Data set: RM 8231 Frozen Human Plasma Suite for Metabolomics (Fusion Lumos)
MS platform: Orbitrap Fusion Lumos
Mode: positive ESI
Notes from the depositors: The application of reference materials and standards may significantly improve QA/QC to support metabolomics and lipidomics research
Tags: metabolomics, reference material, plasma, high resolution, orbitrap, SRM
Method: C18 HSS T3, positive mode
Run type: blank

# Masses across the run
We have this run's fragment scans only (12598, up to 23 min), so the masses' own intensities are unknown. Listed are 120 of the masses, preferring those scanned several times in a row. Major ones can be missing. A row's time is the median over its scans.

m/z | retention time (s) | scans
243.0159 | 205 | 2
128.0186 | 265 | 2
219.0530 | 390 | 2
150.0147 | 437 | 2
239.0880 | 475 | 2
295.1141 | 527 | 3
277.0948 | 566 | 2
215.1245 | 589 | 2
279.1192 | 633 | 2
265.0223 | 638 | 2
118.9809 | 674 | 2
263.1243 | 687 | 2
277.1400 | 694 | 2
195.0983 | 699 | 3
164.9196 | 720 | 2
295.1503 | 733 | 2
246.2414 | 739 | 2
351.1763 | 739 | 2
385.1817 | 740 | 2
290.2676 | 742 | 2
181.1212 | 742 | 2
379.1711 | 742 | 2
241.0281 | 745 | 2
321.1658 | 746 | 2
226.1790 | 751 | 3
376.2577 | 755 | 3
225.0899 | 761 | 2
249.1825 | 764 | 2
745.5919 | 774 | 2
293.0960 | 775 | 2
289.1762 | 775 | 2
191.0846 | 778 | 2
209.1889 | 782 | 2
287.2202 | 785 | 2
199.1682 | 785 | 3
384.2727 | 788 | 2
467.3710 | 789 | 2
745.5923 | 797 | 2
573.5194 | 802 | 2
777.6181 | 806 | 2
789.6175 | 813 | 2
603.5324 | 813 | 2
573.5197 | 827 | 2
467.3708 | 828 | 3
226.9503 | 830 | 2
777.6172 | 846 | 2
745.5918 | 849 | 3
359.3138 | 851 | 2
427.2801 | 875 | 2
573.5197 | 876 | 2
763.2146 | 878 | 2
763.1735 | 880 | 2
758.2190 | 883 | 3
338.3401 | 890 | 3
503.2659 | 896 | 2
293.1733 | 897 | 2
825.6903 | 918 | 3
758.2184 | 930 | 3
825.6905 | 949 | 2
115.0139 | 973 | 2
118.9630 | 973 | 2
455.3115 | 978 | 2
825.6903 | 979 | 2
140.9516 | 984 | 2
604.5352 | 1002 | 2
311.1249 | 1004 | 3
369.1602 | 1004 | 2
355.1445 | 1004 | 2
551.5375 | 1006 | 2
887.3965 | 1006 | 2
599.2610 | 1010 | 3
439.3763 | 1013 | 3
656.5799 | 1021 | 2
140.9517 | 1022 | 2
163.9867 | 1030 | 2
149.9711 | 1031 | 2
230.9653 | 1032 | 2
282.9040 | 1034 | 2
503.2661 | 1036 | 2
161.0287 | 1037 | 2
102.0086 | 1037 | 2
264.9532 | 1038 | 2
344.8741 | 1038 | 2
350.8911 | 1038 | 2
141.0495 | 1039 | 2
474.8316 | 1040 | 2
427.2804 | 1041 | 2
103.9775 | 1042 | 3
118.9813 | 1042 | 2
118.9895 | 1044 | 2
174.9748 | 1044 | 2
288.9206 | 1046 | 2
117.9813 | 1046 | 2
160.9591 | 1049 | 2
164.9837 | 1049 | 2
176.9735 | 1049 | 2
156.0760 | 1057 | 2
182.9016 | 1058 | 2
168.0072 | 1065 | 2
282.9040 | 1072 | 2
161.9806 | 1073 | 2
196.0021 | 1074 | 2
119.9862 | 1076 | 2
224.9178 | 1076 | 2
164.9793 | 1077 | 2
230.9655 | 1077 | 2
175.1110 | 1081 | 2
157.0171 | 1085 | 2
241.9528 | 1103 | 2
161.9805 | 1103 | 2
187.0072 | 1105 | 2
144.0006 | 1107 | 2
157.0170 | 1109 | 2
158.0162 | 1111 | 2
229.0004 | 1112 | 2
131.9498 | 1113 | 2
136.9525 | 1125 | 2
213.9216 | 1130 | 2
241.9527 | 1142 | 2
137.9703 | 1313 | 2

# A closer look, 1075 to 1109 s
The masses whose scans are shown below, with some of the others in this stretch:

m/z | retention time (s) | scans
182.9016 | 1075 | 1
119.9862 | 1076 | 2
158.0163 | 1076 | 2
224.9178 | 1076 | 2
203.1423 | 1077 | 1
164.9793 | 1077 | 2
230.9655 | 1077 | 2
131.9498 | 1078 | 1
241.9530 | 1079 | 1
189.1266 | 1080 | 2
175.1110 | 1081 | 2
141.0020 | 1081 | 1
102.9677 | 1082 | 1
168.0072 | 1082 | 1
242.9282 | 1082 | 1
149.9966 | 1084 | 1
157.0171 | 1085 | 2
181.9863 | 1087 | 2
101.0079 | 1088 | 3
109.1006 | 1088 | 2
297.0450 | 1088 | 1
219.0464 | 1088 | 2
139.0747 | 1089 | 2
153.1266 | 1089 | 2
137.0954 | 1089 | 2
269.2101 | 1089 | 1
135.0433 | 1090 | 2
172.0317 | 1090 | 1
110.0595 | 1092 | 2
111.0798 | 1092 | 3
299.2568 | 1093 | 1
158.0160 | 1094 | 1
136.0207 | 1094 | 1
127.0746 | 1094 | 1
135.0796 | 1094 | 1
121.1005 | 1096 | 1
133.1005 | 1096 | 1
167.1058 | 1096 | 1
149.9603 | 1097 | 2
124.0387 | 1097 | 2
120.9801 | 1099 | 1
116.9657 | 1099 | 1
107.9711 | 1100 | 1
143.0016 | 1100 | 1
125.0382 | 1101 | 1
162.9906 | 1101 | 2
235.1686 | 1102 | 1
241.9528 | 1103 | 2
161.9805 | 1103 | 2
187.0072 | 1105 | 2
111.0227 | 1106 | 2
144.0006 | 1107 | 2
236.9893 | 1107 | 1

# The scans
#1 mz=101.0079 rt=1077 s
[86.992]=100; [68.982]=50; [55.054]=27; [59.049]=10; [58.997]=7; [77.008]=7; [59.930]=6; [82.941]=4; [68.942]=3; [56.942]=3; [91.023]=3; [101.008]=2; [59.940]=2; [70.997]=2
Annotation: Likely magnesium adduct ion: MgC2H5O3+.

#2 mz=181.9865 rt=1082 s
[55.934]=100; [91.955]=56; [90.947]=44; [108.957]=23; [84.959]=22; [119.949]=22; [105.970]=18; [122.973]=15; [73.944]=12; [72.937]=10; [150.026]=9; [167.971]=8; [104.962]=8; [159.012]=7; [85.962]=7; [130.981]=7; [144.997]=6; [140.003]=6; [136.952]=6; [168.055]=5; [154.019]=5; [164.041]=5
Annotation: Likely inorganic or metal-containing ion.

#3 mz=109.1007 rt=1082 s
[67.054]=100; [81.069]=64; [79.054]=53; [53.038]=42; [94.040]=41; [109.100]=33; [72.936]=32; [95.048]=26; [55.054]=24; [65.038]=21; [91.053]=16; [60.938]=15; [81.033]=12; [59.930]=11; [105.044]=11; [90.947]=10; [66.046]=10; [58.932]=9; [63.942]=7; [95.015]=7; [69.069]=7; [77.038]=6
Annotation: The ion is C8H13+. Possibly formed in the source.
Assigned peaks: 53.038 C4H5+ (C4H8 lost); 55.054 C4H7+ (C4H6 lost); 65.038 C5H5+ (C3H8 lost); 67.054 C5H7+ (C3H6 lost); 69.069 C5H9+ (C3H4 lost); 79.054 C6H7+ (C2H6 lost); 81.069 C6H9+ (C2H4 lost); 109.100 C8H13+ (precursor)

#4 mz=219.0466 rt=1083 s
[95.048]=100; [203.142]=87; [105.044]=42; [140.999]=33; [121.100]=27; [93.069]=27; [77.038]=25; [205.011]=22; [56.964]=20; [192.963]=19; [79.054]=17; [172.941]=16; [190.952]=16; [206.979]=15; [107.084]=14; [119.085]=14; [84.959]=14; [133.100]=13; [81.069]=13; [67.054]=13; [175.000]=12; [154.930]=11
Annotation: [M+H]+ of C12H10O2S, probably Diphenylsulfone, O=S(=O)(c1ccccc1)c1ccccc1.

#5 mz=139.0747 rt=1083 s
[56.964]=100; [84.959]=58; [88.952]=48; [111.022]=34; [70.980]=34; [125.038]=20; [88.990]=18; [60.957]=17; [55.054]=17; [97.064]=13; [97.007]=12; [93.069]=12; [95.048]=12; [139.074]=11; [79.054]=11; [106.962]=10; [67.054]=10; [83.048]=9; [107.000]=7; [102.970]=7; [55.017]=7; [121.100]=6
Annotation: Best ion formula, uncertain: C8H11O2+. This spectrum alone may not be enough to confirm it. Some main peaks are unassigned, so the spectrum may be mixed.

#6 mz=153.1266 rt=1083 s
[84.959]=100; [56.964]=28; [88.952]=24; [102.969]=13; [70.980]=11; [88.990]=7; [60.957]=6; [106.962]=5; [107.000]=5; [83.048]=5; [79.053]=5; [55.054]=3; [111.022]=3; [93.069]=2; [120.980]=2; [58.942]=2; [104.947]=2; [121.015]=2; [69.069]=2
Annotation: Likely formula C10H16O ([M+H]+, ion C10H17O+). Some main peaks are unassigned, so the spectrum may be mixed.

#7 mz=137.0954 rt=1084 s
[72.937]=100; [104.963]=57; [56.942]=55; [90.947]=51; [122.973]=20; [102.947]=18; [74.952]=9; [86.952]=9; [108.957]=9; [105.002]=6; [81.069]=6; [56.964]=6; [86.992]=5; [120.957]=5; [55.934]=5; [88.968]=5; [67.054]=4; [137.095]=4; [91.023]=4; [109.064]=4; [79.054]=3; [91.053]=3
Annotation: Best ion formula, uncertain: C9H13O+. Another ion of the same compound would help confirm this. Some main peaks are unassigned, so the spectrum may be mixed.

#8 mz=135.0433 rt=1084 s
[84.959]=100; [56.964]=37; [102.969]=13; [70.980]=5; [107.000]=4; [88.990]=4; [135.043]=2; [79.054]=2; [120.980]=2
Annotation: The ion is C8H7O2+. Possibly formed in the source. Some main peaks are unassigned, so the spectrum may be mixed.

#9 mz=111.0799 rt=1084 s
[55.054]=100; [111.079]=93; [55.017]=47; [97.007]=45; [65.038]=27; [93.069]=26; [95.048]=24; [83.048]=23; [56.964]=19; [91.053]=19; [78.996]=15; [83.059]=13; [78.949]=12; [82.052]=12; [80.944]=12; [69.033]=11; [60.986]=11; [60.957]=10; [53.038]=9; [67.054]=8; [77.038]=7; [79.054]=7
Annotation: Likely formula C7H10O ([M+H]+, ion C7H11O+).
Assigned peaks: 53.038 C4H5+ (C3H6O lost); 55.017 C3H3O+ (C4H8 lost); 55.054 C4H7+ (C3H4O lost); 65.038 C5H5+ (C2H6O lost); 67.054 C5H7+ (C2H4O lost); 69.033 C4H5O+ (C3H6 lost); 77.038 C6H5+; 79.054 C6H7+ (CH4O lost); 83.048 C5H7O+ (C2H4 lost); 93.069 C7H9+ (H2O lost); 95.048 C6H7O+ (CH4 lost); 111.079 C7H11O+ (precursor)

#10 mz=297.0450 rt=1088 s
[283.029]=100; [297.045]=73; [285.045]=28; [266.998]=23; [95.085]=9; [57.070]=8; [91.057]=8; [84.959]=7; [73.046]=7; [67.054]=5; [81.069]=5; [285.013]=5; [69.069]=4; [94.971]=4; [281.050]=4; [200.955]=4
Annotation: Low-mass fragments fit 95.085 C7H11+, 81.069 C6H9+, 67.054 C5H7+, 57.070 C4H9+. Formula candidates: C13H14ClN2O2S+, score 0.48; C10H17O6S2+, score 0.30; C12H14N2O3PS+, score 0.22. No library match.

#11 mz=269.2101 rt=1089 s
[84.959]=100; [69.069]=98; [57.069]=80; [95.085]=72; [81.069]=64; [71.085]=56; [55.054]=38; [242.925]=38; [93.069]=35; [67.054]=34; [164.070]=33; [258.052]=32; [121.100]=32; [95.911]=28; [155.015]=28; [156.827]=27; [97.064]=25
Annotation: Best ion formula, uncertain: C16H29O3+.
Assigned peaks: 55.054 C4H7+; 57.069 C4H9+; 67.054 C5H7+; 69.069 C5H9+; 71.085 C5H11+; 81.069 C6H9+; 93.069 C7H9+; 95.085 C7H11+; 97.064 C6H9O+; 121.100 C9H13+

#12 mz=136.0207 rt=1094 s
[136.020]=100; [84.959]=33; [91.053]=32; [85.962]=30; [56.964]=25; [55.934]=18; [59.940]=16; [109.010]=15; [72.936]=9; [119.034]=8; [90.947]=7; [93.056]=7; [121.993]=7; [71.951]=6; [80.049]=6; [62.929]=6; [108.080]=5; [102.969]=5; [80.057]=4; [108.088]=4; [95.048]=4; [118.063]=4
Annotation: Best ion formula, uncertain: C7H6NS+. This spectrum alone may not be enough to confirm it.

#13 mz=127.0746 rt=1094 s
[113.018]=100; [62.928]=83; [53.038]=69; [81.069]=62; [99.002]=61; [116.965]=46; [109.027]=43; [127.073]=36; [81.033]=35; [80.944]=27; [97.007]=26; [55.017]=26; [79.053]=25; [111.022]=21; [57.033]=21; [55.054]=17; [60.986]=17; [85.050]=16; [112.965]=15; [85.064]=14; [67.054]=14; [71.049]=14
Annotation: Likely formula C7H10O2 ([M+H]+, ion C7H11O2+).

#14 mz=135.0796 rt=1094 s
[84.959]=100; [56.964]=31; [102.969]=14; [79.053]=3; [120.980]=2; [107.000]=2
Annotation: Best ion formula, uncertain: C9H11O+. This spectrum alone may not be enough to confirm it. Some main peaks are unassigned, so the spectrum may be mixed.

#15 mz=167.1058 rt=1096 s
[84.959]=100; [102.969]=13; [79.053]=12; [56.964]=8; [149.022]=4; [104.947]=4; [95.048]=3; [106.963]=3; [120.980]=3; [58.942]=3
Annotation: Likely formula C10H14O2 ([M+H]+, ion C10H15O2+). Some main peaks are unassigned, so the spectrum may be mixed.

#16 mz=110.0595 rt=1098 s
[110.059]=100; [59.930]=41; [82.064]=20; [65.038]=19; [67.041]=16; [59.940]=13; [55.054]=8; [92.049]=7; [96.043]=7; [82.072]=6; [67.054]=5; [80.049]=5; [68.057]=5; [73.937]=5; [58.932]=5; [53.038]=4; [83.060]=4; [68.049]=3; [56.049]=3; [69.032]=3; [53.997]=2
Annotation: The ion is C6H8NO+.
Assigned peaks: 53.038 C4H5+ (C2H3NO lost); 53.997 C2NO+ (C4H8 lost); 55.054 C4H7+ (C2HNO lost); 56.049 C3H6N+ (C3H2O lost); 65.038 C5H5+ (CH3NO lost); 67.054 C5H7+ (HNCO lost); 68.049 C4H6N+ (C2H2O lost); 69.032 C4H5O+ (C2H3N lost); 80.049 C5H6N+ (CH2O lost); 82.064 C5H8N+ (CO lost); 92.049 C6H6N+ (H2O lost); 96.043 C5H6NO+ (CH2 lost); 110.059 C6H8NO+ (precursor)

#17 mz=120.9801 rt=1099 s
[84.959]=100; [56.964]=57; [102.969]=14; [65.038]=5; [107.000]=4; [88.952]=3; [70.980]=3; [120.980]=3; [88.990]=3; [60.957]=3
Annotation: Likely calcium adduct ion: CaCH5O4+.

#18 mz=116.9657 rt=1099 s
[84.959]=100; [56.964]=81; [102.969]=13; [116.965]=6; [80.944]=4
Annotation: Likely inorganic or metal-containing ion.

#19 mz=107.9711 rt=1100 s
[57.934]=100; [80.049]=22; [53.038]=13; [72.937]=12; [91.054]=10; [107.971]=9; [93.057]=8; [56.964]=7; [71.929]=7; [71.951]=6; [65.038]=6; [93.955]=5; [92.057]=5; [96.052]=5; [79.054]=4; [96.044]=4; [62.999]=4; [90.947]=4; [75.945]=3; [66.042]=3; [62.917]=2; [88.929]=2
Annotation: Likely nickel adduct ion: NiCH6O2+.

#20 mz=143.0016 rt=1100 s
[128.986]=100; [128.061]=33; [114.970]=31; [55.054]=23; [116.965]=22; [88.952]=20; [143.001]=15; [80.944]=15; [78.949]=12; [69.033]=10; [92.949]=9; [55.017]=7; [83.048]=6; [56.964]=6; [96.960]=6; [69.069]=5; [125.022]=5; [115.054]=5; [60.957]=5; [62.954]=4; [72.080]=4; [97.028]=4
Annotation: Neutral losses: C2H4 to 114.970. Low-mass fragments fit 55.017 C3H3O+. No confident formula. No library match.

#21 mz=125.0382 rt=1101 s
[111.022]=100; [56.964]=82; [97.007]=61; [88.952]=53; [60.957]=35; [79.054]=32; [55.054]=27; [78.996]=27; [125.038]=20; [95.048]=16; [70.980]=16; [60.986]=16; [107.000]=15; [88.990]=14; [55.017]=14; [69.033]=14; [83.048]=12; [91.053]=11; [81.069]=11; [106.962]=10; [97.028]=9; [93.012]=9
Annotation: Neutral losses: C2H4 to 97.007, C2H6O to 78.996. No confident formula. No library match.

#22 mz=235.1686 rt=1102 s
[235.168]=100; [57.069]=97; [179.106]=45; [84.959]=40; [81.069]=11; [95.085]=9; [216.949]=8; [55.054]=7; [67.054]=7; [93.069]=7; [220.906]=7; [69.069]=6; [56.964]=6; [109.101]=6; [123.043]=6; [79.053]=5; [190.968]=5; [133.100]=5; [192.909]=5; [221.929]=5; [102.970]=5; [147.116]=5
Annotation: [M+H]+ of C15H22O2; a weak lead is 3,5-Ditert-butyl-4-hydroxybenzaldehyde, CC(C)(C)c1cc(C=O)cc(C(C)(C)C)c1O or something close to it.
Ranked candidates for C15H22O2 [M+H]+: 3,5-Ditert-butyl-4-hydroxybenzaldehyde, CC(C)(C)c1cc(C=O)cc(C(C)(C)C)c1O (0.26); 3,5-Di-tert-butylsalicylaldehyde, CC(C)(C)c1cc(C=O)c(O)c(C(C)(C)C)c1 (0.12); something else (0.62)
Assigned peaks: 55.054 C4H7+; 57.069 C4H9+; 67.054 C5H7+; 69.069 C5H9+; 79.053 C6H7+; 81.069 C6H9+; 93.069 C7H9+; 95.085 C7H11+; 109.101 C8H13+; 123.043 C7H7O2+; 133.100 C10H13+; 147.116 C11H15+ (C4H8O2 lost); 179.106 C11H15O2+ (C4H8 lost); 235.168 C15H23O2+ (precursor)

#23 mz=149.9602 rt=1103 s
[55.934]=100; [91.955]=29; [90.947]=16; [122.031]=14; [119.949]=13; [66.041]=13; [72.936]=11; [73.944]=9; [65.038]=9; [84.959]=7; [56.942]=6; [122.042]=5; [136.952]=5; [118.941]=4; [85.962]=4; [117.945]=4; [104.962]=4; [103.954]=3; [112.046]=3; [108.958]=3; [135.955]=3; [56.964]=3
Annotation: Likely iron adduct ion: FeC2H6O4+.

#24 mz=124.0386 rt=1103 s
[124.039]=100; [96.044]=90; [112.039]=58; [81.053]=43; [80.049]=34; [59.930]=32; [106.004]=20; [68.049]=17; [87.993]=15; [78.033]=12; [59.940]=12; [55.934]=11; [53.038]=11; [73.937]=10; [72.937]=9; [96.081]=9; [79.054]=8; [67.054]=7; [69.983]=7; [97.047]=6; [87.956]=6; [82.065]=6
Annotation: Likely formula C6H5NO2 ([M+H]+, ion C6H6NO2+).
Assigned peaks: 53.038 C4H5+ (C2HNO2 lost); 68.049 C4H6N+ (C2O2 lost); 78.033 C5H4N+ (CH2O2 lost); 80.049 C5H6N+ (CO2 lost); 96.044 C5H6NO+ (CO lost); 124.039 C6H6NO2+ (precursor)

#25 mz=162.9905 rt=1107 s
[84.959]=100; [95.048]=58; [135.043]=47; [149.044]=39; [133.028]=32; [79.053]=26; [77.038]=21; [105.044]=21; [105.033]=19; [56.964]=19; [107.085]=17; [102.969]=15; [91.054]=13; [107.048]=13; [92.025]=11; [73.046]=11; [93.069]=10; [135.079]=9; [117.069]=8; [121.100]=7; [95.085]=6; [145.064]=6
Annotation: Likely calcium adduct ion: CaC3H7O5+.

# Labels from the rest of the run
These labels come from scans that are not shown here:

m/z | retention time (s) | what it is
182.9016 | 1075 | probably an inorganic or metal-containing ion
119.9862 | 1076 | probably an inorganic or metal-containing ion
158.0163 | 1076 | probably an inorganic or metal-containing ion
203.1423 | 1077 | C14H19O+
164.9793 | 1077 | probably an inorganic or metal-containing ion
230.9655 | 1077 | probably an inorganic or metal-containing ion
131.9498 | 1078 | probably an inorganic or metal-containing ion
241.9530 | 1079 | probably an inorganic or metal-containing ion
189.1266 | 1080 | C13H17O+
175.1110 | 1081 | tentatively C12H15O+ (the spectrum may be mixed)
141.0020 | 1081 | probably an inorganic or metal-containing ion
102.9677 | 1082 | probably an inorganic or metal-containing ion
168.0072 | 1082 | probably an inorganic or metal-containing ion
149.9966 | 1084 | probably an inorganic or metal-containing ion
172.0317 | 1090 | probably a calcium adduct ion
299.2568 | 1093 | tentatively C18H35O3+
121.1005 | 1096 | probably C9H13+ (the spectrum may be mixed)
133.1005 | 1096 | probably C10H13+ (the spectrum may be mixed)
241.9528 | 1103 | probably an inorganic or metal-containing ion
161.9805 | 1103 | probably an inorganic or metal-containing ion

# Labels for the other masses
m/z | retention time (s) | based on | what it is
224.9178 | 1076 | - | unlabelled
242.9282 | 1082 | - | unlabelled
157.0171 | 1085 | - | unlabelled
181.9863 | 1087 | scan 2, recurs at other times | probably an inorganic or metal-containing ion (perhaps background, or a peak's tail)
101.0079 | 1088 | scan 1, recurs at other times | probably a magnesium adduct ion (perhaps background, or a peak's tail)
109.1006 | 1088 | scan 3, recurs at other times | C8H13+ (perhaps background, or a peak's tail)
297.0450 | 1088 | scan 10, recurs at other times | unlabelled (perhaps background, or a peak's tail)
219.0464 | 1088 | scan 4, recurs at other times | likely Diphenylsulfone, C12H10O2S [M+H]+, usually a lab contaminant (perhaps background, or a peak's tail)
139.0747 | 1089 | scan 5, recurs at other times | tentatively C8H11O2+ (the spectrum may be mixed) (perhaps background, or a peak's tail)
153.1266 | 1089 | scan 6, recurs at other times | probably C10H16O [M+H]+ (the spectrum may be mixed) (perhaps background, or a peak's tail)
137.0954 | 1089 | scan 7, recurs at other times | tentatively C9H13O+ (the spectrum may be mixed) (perhaps background, or a peak's tail)
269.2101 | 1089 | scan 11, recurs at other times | tentatively C16H29O3+ (perhaps background, or a peak's tail)
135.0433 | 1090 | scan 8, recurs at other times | probably C8H7O2+ (the spectrum may be mixed) (perhaps background, or a peak's tail)
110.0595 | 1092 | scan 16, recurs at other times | C6H8NO+ (perhaps background, or a peak's tail)
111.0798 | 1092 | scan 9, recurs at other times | probably C7H10O [M+H]+ (perhaps background, or a peak's tail)
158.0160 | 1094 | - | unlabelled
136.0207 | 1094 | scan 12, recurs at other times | tentatively C7H6NS+ (perhaps background, or a peak's tail)
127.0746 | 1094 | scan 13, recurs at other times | probably C7H10O2 [M+H]+ (perhaps background, or a peak's tail)
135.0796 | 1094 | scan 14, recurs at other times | tentatively C9H11O+ (the spectrum may be mixed) (perhaps background, or a peak's tail)
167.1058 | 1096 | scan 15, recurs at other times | probably C10H14O2 [M+H]+ (the spectrum may be mixed) (perhaps background, or a peak's tail)
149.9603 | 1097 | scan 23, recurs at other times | probably an iron adduct ion (perhaps background, or a peak's tail)
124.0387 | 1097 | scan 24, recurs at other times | probably C6H5NO2 [M+H]+ (perhaps background, or a peak's tail)
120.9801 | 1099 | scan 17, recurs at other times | probably a calcium adduct ion (perhaps background, or a peak's tail)
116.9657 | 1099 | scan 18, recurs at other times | probably an inorganic or metal-containing ion (perhaps background, or a peak's tail)
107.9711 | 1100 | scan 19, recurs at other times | probably a nickel adduct ion (perhaps background, or a peak's tail)
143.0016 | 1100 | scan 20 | unlabelled
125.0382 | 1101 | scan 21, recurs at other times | unlabelled (perhaps background, or a peak's tail)
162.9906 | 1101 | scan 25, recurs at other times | probably a calcium adduct ion (perhaps background, or a peak's tail)
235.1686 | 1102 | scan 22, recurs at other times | tentatively 3,5-Ditert-butyl-4-hydroxybenzaldehyde or an isomer, C15H22O2 [M+H]+, usually a lab contaminant (perhaps background, or a peak's tail)
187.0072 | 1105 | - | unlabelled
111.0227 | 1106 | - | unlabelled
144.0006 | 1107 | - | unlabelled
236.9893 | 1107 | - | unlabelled